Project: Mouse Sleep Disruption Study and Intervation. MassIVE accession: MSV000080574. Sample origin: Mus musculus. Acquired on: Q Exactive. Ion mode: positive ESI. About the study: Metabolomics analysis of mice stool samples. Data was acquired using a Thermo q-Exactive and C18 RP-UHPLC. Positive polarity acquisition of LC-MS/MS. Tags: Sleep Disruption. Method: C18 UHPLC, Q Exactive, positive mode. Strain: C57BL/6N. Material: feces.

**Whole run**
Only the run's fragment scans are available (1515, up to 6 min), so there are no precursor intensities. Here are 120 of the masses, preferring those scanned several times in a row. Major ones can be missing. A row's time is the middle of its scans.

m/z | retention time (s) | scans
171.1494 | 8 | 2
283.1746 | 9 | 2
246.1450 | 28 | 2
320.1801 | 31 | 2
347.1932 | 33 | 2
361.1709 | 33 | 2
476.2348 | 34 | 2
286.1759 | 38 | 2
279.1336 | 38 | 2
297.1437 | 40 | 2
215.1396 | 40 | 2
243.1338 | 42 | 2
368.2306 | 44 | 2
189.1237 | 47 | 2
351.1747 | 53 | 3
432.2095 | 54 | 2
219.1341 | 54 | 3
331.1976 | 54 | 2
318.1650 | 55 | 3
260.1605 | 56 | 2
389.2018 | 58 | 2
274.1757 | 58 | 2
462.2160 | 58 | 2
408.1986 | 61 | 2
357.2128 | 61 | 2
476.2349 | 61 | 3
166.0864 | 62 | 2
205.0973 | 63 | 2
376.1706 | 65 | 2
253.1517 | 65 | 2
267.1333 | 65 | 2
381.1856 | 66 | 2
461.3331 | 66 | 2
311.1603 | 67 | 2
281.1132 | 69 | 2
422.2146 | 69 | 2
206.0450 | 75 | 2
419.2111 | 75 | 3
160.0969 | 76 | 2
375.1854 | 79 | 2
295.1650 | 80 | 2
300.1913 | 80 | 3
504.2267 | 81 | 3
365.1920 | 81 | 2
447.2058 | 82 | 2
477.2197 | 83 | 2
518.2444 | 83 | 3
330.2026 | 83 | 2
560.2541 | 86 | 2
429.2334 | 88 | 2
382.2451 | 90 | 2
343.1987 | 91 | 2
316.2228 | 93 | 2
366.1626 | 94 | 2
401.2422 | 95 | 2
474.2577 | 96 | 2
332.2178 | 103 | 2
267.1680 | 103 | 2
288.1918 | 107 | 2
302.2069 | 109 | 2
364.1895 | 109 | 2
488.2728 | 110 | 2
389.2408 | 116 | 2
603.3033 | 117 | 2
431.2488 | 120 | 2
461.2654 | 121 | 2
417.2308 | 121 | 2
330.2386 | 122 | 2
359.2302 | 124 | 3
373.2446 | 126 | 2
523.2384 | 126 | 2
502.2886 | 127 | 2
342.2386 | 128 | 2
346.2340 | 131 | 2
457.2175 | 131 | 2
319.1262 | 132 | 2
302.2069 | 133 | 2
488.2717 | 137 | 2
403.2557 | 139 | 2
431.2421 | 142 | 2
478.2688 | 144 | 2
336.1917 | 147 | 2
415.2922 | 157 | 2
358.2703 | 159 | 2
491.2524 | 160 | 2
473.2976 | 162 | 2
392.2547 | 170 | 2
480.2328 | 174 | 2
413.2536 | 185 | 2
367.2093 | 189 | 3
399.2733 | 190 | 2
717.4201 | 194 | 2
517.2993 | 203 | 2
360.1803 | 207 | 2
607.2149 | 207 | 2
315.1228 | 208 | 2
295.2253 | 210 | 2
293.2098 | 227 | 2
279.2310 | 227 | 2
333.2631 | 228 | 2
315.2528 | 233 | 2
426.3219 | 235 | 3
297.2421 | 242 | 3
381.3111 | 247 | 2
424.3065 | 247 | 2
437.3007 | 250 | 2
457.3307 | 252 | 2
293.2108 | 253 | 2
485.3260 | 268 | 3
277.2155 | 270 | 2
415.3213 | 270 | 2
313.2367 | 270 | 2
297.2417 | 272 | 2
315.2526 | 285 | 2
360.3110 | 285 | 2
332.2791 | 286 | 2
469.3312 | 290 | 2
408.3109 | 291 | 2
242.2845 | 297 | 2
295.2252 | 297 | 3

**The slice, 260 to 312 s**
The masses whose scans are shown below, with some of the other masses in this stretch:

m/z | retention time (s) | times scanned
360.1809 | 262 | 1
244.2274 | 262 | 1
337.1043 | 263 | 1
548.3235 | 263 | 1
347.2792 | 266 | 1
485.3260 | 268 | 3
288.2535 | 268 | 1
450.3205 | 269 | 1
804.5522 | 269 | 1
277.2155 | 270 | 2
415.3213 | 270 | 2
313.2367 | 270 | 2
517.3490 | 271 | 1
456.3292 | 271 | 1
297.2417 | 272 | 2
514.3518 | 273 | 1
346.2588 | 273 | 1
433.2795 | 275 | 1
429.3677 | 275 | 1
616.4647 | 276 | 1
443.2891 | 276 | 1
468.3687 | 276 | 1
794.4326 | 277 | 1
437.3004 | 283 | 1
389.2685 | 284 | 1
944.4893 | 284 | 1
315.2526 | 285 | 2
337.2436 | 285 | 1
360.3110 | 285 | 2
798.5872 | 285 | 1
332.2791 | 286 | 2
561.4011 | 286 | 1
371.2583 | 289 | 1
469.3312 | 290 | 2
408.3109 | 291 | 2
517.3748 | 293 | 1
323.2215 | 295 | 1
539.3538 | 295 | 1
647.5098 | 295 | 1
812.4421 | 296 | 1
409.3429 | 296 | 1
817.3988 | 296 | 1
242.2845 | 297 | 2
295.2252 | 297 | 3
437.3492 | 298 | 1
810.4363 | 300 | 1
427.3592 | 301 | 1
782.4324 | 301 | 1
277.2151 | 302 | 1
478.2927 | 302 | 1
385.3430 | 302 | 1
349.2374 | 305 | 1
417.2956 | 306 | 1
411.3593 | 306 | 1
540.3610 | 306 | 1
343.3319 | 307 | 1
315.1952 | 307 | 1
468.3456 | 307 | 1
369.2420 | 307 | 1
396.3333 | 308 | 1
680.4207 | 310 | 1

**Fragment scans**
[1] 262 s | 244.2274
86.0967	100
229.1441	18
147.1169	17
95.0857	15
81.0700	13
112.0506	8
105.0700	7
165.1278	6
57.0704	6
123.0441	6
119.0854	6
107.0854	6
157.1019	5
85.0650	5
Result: Tentative composition C14H30NO2+.
Peaks: 119.0854 C9H11+; 107.0854 C8H11+; 105.0700 C8H9+; 95.0857 C7H11+; 86.0967 C5H12N+; 85.0650 C5H9O+; 81.0700 C6H9+; 57.0704 C4H9+

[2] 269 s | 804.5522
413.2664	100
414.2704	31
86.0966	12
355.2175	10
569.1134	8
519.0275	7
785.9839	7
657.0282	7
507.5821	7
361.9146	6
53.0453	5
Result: A weak lead: PC 38:6;O, C46H80NO9P, [M+H-H2O]+.
Peaks: 86.0966 C5H12N+

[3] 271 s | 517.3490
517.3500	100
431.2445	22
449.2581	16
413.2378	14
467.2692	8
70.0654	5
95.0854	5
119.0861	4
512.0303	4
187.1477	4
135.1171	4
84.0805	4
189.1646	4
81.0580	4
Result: Low-mass fragments fit 135.1171 C10H15+, 119.0861 C9H11+, 95.0854 C7H11+, 84.0805 C5H10N+, 70.0654 C4H8N+. Possible markers: 84.0805 (lysine or pipecolate immonium), 70.0654 (proline immonium). Formula: undetermined. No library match.

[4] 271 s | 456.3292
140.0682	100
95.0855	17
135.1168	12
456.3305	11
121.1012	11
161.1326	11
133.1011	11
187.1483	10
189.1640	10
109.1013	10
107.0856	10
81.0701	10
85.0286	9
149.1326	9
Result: Tentative composition C25H46NO6+. A better scan would help confirm this. Some main peaks are unassigned, so the spectrum may be mixed.

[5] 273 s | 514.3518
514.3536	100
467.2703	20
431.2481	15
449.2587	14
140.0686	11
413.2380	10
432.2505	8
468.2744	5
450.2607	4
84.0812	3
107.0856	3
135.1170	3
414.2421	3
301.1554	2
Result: Tentative composition C31H48NO5+. A better scan would help confirm this.

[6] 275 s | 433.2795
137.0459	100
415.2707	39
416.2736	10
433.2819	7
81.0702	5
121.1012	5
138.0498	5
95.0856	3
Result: Tentative composition C23H37N4O4+.
Peaks: 433.2819 C23H37N4O4+ (precursor); 415.2707 C23H35N4O3+ (loss of H2O); 137.0459 C5H5N4O+; 121.1012 C9H13+; 81.0702 C6H9+

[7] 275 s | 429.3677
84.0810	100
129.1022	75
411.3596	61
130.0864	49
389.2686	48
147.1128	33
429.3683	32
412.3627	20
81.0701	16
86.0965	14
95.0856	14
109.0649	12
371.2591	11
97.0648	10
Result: Ion C24H49N2O4+, likely [M+H]+ of C24H48N2O4; structure open.
Peaks: 429.3683 C24H49N2O4+ (precursor); 411.3596 C24H47N2O3+ (loss of H2O); 147.1128 C6H15N2O2+; 130.0864 C6H12NO2+; 129.1022 C6H13N2O+; 109.0649 C7H9O+; 97.0648 C6H9O+; 95.0856 C7H11+; 86.0965 C5H12N+; 84.0810 C5H10N+; 81.0701 C6H9+
Possible structures for C24H48N2O4 [M+H]+ (probability): 6-amino-2-(12-hydroxyoctadecanoylamino)hexanoic acid, CCCCCCC(O)CCCCCCCCCCC(=O)NC(CCCCN)C(=O)O (0.26); CCCCCCCCCCCCCCCC(O)CC(=O)NC(CCCCN)C(=O)O (in silico) (0.07); other (0.67)

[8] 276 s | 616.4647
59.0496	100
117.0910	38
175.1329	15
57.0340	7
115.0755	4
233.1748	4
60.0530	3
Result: [M+NH4]+ of C30H62O11, probably PPG (10), CC(O)COC(C)COC(C)COC(C)COC(C)COC(C)COC(C)COC(C)COC(C)COC(C)CO. Class: Organooxygen compounds.
Peaks: 175.1329 C9H19O3+; 117.0910 C6H13O2+; 59.0496 C3H7O+; 57.0340 C3H5O+
Possible structures for C30H62O11 [M+NH4]+ (probability): PPG (10), CC(O)COC(C)COC(C)COC(C)COC(C)COC(C)COC(C)COC(C)COC(C)COC(C)CO (0.81); CC(O)COC(C)COC(C)COC(C)COC(C)COCC(C)OCC(C)OCC(C)OCC(C)OCC(C)O (0.06); other (0.13)

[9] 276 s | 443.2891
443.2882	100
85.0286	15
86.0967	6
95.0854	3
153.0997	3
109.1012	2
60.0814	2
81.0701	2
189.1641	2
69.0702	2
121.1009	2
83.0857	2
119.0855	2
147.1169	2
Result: Ion C24H40N2NaO4+, likely [M+Na]+ of C24H40N2O4; structure open. This ion alone may not settle the call.
Peaks: 443.2882 C24H40N2NaO4+ (precursor); 189.1641 C14H21+; 153.0997 C6H14N2NaO+; 147.1169 C11H15+; 121.1009 C9H13+; 119.0855 C9H11+; 109.1012 C8H13+; 95.0854 C7H11+; 86.0967 C5H12N+; 85.0286 C4H5O2+; 83.0857 C6H11+; 81.0701 C6H9+; 69.0702 C5H9+; 60.0814 C3H10N+

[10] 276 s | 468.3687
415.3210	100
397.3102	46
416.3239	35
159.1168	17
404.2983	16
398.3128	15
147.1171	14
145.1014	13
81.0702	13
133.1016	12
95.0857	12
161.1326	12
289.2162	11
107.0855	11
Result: [M+NH4]+ of C27H46O5, probably trihydroxycholestanoic acid, CC(CCCC(C)C1CCC2C3C(O)CC4CC(O)CCC4(C)C3CC(O)C12C)C(=O)O. Class: Steroids and steroid derivatives.
Peaks: 415.3210 C27H43O3+ (loss of 2 H2O + NH3); 397.3102 C27H41O2+; 161.1326 C12H17+; 159.1168 C12H15+; 147.1171 C11H15+; 145.1014 C11H13+; 133.1016 C10H13+; 107.0855 C8H11+; 95.0857 C7H11+; 81.0702 C6H9+
Possible structures for C27H46O5 [M+NH4]+ (probability): trihydroxycholestanoic acid, CC(CCCC(C)C1CCC2C3C(O)CC4CC(O)CCC4(C)C3CC(O)C12C)C(=O)O (0.75); CC(CCCC(C)C1CC(O)C2C3C(O)CC4CC(O)CCC4(C)C3CCC12C)C(=O)O (0.03); other (0.22)

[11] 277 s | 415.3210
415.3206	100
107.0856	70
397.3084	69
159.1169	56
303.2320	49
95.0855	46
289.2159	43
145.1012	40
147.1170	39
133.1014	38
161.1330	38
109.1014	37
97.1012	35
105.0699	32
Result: Low-mass fragments fit 161.1330 C12H17+, 159.1169 C12H15+, 147.1170 C11H15+, 145.1012 C11H13+, 133.1014 C10H13+, 109.1014 C8H13+, 107.0856 C8H11+, 105.0699 C8H9+, 97.1012 C7H13+, 95.0855 C7H11+. Formula: undetermined. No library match.

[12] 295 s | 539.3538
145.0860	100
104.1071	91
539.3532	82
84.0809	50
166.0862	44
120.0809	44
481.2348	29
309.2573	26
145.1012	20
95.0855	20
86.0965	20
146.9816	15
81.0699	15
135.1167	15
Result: Low-mass fragments fit 145.1012 C11H13+, 135.1167 C10H15+, 104.1071 C5H14NO+, 95.0855 C7H11+, 86.0965 C5H12N+, 84.0809 C5H10N+, 81.0699 C6H9+. Possible markers: 104.1071 (choline), 86.0965 (leucine or isoleucine immonium), 84.0809 (lysine or pipecolate immonium). Formula: undetermined. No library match.

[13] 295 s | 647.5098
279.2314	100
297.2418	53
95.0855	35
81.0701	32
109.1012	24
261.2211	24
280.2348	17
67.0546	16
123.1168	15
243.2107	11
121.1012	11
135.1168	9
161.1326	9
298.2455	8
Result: Tentative composition C36H71O9+. This ion alone may not settle the call.
Peaks: 297.2418 C18H33O3+; 279.2314 C18H31O2+; 261.2211 C18H29O+; 243.2107 C18H27+; 161.1326 C12H17+; 135.1168 C10H15+; 123.1168 C9H15+; 121.1012 C9H13+; 109.1012 C8H13+; 95.0855 C7H11+; 81.0701 C6H9+; 67.0546 C5H7+

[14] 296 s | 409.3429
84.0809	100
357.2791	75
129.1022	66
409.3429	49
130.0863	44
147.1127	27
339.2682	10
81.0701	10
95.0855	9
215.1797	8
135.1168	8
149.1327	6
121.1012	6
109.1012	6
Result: C24H44N2O3, [M+H]+: FA 18:2 amide of lysine or an isomer (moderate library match). Class: N-acyl amide.
Peaks: 409.3429 C24H45N2O3+ (precursor); 215.1797 C16H23+; 147.1127 C6H15N2O2+; 135.1168 C10H15+; 130.0863 C6H12NO2+; 129.1022 C6H13N2O+; 121.1012 C9H13+; 109.1012 C8H13+; 95.0855 C7H11+; 84.0809 C5H10N+; 81.0701 C6H9+

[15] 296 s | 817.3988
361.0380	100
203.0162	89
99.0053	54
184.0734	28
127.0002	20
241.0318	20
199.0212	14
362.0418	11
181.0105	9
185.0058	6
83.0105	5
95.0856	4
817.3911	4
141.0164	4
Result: Likely Betavulgaroside IV, CC1(C)CCC2(C(=O)O)CCC3(C)C(=CCC4C5(C)CCC(OC6OC(C(=O)O)C(O)C(OC(OCC(=O)O)C(O)C(=O)O)C6O)C(C)(C)C5CCC43C)C2C1 or a close isomer (C41H62O15, [M+Na]+).
Peaks: 817.3911 C41H62NaO15+ (precursor); 361.0380 C11H14NaO12+; 241.0318 C8H10NaO7+; 203.0162 C5H8NaO7+; 199.0212 C6H8NaO6+; 185.0058 C5H6NaO6+; 181.0105 C6H6NaO5+; 141.0164 C4H6NaO4+; 127.0002 C3H4NaO4+; 99.0053 C2H4NaO3+; 95.0856 C7H11+; 83.0105 C2H4NaO2+

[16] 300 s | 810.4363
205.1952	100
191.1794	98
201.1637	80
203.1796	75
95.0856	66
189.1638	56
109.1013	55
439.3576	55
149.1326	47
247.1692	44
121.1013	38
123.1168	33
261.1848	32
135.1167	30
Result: Low-mass fragments fit 149.1326 C11H17+, 135.1167 C10H15+, 123.1168 C9H15+, 121.1013 C9H13+, 109.1013 C8H13+, 95.0856 C7H11+. Formula: undetermined. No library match.

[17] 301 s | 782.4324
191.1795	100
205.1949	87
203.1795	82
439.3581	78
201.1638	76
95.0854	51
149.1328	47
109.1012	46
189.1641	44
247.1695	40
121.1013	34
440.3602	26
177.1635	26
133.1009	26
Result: Ion C40H64NO14+, likely [M+NH4]+ of C40H60O14; structure open. Class: Prenol lipids.
Peaks: 439.3581 C30H47O2+; 247.1695 C16H23O2+; 205.1949 C15H25+; 203.1795 C15H23+; 201.1638 C15H21+; 191.1795 C14H23+; 189.1641 C14H21+; 177.1635 C13H21+; 149.1328 C11H17+; 133.1009 C10H13+; 121.1013 C9H13+; 109.1012 C8H13+; 95.0854 C7H11+
Possible structures for C40H60O14 [M+NH4]+ (probability): Spinacoside D, CC1(C)CCC2(C(=O)O)CCC3(C)C(=CCC4C5(C)CCC(OC6OC(C(=O)O)C(O)C(OC(OCC(=O)O)C(=O)O)C6O)C(C)(C)C5CCC43C)C2C1 (0.14); CC1(C)CCC2(C(=O)OC3OC(C(=O)O)C(O)C(O)C3O)CCC3(C)C(=CCC4C5(C)CCC(OC(OCC(=O)O)C(=O)O)C(C)(C)C5CCC43C)C2C1 (in silico) (0.07); other (0.79)

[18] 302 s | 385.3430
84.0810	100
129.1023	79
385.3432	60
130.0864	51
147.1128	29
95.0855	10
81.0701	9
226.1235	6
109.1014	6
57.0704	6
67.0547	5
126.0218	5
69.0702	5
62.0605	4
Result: Putatively Lys-C16:0 (C22H44N2O3, [M+H]+): CCCCCCCCCCCCCCCC(=O)NC(CCCCN)C(=O)O Ambiguous: CCCCCCCCCCCCCCCC(=O)NCCCCC(N)C(=O)O fits too. Class: Carboxylic acids and derivatives.
Peaks: 385.3432 C22H45N2O3+ (precursor); 147.1128 C6H15N2O2+; 130.0864 C6H12NO2+; 129.1023 C6H13N2O+; 109.1014 C8H13+; 95.0855 C7H11+; 84.0810 C5H10N+; 81.0701 C6H9+; 69.0702 C5H9+; 67.0547 C5H7+; 57.0704 C4H9+

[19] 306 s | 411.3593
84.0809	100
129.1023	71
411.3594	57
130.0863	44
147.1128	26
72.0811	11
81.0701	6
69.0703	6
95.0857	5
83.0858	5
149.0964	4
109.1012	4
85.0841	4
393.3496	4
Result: Ion C24H47N2O3+, likely [M+H]+ of C24H46N2O3; structure open. Class: Carboxylic acids and derivatives.
Peaks: 411.3594 C24H47N2O3+ (precursor); 149.0964 C10H13O+; 147.1128 C6H15N2O2+; 130.0863 C6H12NO2+; 129.1023 C6H13N2O+; 109.1012 C8H13+; 95.0857 C7H11+; 84.0809 C5H10N+; 83.0858 C6H11+; 81.0701 C6H9+; 72.0811 C4H10N+; 69.0703 C5H9+

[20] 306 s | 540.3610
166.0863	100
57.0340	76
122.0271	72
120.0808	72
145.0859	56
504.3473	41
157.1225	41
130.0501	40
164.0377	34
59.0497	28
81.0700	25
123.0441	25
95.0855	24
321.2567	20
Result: Low-mass fragments fit 130.0501 C5H8NO3+, 95.0855 C7H11+, 81.0700 C6H9+, 59.0497 C3H7O+, 57.0340 C3H5O+. Formula: undetermined. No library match.

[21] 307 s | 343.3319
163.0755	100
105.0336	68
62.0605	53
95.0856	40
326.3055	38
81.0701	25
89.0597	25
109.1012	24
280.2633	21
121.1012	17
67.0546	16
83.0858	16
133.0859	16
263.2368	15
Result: Precursor loses NH3 to 326.3055. Low-mass fragments fit 121.1012 C9H13+, 109.1012 C8H13+, 95.0856 C7H11+, 89.0597 C4H9O2+, 83.0858 C6H11+, 81.0701 C6H9+, 67.0546 C5H7+, 62.0605 C2H8NO+. Possible markers: 89.0597 (polyethylene glycol unit). Formula: undetermined. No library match.

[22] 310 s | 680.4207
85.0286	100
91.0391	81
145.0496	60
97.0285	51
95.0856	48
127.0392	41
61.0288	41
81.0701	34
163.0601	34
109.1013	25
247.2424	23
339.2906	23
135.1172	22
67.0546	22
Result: Tentative composition C33H62NO13+.
Peaks: 339.2906 C21H39O3+; 247.2424 C18H31+; 163.0601 C6H11O5+; 145.0496 C6H9O4+; 135.1172 C10H15+; 127.0392 C6H7O3+; 109.1013 C8H13+; 97.0285 C5H5O2+; 95.0856 C7H11+; 91.0391 C3H7O3+; 85.0286 C4H5O2+; 81.0701 C6H9+; 67.0546 C5H7+; 61.0288 C2H5O2+

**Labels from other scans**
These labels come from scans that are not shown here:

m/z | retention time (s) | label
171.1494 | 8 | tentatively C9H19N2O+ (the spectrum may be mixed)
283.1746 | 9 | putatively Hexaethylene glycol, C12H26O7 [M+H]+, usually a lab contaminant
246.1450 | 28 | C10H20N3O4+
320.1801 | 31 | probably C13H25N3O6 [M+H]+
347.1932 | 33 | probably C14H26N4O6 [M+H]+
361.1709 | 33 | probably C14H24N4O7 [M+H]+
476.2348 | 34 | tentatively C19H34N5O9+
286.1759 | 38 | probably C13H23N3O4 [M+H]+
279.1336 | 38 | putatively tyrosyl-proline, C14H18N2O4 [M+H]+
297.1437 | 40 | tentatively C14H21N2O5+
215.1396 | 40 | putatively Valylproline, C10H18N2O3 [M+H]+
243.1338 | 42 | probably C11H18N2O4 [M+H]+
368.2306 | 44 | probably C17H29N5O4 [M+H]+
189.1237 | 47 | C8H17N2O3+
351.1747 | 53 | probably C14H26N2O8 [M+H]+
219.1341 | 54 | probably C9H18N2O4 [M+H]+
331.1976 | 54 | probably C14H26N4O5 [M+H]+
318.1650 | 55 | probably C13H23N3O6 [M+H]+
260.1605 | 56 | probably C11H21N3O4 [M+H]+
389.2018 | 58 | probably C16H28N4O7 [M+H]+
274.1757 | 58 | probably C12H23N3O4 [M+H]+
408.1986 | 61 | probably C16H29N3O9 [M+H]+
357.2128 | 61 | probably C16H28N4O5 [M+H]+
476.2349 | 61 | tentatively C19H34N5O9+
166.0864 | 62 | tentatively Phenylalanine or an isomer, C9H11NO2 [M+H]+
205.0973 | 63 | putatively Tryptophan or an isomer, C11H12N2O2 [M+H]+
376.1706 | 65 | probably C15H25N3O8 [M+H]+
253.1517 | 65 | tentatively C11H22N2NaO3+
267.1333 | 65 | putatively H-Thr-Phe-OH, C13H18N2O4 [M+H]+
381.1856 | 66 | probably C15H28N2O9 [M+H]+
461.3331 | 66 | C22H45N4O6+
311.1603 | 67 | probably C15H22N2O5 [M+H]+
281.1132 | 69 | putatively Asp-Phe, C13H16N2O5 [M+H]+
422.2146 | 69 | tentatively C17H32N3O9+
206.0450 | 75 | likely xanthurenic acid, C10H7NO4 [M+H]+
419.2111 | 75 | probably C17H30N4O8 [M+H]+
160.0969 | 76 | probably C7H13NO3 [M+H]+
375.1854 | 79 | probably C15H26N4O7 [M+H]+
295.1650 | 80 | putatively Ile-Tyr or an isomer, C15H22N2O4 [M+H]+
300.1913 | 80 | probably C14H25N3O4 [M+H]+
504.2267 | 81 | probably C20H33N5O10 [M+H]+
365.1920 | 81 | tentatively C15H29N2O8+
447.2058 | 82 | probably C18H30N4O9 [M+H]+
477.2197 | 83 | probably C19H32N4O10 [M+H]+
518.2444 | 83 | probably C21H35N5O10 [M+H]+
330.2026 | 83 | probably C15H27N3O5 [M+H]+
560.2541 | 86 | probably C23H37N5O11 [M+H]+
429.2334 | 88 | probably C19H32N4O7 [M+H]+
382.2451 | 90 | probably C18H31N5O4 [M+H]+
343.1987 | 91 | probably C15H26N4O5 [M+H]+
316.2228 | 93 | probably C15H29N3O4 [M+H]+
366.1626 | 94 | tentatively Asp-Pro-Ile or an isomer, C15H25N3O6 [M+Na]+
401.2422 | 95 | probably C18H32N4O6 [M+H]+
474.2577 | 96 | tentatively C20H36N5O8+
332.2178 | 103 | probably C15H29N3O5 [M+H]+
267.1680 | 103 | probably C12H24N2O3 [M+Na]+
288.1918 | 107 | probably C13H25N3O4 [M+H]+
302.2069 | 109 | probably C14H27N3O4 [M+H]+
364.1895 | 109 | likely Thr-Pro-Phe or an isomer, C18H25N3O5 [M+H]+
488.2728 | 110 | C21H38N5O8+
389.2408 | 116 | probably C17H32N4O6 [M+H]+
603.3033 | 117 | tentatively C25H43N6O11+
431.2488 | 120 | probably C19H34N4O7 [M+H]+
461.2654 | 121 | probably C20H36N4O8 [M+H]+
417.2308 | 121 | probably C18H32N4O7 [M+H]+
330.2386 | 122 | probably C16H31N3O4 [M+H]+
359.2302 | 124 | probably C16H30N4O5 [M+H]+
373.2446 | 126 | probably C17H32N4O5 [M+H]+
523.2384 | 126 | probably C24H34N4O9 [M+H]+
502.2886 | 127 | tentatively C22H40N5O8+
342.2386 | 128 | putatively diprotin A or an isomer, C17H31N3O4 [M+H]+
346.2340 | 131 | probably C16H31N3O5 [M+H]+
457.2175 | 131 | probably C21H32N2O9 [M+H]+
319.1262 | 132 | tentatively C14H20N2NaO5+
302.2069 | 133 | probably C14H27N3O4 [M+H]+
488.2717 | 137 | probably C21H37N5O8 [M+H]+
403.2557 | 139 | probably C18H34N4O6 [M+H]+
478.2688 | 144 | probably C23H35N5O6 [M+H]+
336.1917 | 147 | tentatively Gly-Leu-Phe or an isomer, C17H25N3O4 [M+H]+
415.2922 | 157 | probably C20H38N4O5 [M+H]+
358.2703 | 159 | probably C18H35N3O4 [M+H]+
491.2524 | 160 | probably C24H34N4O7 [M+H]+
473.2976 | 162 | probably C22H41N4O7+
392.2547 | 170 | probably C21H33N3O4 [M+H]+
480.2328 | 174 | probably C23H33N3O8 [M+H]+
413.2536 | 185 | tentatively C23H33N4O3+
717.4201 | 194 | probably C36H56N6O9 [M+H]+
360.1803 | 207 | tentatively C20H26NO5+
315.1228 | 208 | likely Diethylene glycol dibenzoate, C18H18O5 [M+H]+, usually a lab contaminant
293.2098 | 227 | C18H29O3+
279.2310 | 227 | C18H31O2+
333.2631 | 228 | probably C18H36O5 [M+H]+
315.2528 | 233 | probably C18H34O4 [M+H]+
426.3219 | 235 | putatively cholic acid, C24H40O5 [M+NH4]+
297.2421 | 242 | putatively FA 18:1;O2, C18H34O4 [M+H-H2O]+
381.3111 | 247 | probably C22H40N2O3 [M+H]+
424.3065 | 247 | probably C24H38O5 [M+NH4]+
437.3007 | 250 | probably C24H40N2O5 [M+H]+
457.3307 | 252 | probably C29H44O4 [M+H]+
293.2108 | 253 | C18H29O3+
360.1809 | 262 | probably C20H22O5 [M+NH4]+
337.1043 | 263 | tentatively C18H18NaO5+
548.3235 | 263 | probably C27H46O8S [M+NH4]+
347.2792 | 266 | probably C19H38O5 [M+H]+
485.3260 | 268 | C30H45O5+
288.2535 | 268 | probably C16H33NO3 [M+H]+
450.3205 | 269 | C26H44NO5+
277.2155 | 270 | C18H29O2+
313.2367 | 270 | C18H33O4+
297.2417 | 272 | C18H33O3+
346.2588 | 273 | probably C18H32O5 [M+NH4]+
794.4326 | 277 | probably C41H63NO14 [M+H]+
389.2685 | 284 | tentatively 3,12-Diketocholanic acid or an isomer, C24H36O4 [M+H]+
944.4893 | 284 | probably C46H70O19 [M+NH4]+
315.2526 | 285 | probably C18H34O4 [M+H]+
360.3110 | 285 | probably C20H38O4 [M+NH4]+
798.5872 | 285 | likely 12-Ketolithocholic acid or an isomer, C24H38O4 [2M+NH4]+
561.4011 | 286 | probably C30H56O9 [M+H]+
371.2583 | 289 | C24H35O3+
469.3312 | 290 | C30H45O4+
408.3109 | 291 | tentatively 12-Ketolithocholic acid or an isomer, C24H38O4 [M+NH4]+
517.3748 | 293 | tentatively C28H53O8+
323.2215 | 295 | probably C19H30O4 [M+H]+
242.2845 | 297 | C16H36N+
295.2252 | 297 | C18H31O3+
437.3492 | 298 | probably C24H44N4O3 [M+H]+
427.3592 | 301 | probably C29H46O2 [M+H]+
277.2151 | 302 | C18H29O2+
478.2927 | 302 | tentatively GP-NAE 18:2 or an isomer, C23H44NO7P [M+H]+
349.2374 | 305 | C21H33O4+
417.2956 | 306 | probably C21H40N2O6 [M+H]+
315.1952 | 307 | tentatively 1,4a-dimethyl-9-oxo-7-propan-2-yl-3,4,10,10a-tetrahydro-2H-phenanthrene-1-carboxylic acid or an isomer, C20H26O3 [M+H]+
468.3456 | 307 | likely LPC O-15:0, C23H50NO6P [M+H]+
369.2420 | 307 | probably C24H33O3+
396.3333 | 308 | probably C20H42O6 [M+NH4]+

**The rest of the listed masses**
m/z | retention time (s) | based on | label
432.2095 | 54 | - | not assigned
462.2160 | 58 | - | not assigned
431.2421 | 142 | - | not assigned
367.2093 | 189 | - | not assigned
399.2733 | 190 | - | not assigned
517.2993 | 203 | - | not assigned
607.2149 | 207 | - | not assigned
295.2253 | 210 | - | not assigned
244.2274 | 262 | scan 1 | tentatively C14H30NO2+
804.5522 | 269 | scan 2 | tentatively PC 38:6;O, C46H80NO9P [M+H-H2O]+
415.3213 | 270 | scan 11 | not assigned
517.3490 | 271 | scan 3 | not assigned
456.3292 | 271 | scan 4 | tentatively C25H46NO6+ (the spectrum may be mixed)
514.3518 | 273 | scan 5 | tentatively C31H48NO5+
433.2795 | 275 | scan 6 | tentatively C23H37N4O4+
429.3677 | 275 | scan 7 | probably C24H48N2O4 [M+H]+
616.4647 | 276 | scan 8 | likely PPG (10), C30H62O11 [M+NH4]+, usually a lab contaminant
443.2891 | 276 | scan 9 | probably C24H40N2O4 [M+Na]+
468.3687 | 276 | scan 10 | likely trihydroxycholestanoic acid, C27H46O5 [M+NH4]+
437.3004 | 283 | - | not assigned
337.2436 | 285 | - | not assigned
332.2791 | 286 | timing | probably [M+NH4]+ of the molecule that gives 315.2526 (C18H34O4)
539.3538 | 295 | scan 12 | not assigned
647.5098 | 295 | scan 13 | tentatively C36H71O9+
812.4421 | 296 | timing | probably [M+NH4]+ of the molecule that gives 817.3988 (likely Betavulgaroside IV or an isomer)
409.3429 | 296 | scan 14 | tentatively FA 18:2 amide of lysine or an isomer, C24H44N2O3 [M+H]+
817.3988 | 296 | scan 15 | likely Betavulgaroside IV or an isomer, C41H62O15 [M+Na]+
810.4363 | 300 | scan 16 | not assigned
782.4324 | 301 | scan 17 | probably C40H60O14 [M+NH4]+
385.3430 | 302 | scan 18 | putatively Lys-C16:0 or an isomer, C22H44N2O3 [M+H]+
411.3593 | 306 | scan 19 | probably C24H46N2O3 [M+H]+
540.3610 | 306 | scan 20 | not assigned
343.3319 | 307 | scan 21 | not assigned
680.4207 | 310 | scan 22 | tentatively C33H62NO13+

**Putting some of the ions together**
- At 285 s, 2 masses probably come from one molecule, C18H34O4: 315.2526 [M+H]+ and 332.2791 [M+NH4]+.
- At 296 s, 2 masses probably come from one molecule, likely Betavulgaroside IV or an isomer (C41H62O15): 817.3988 [M+Na]+ and 812.4421 [M+NH4]+.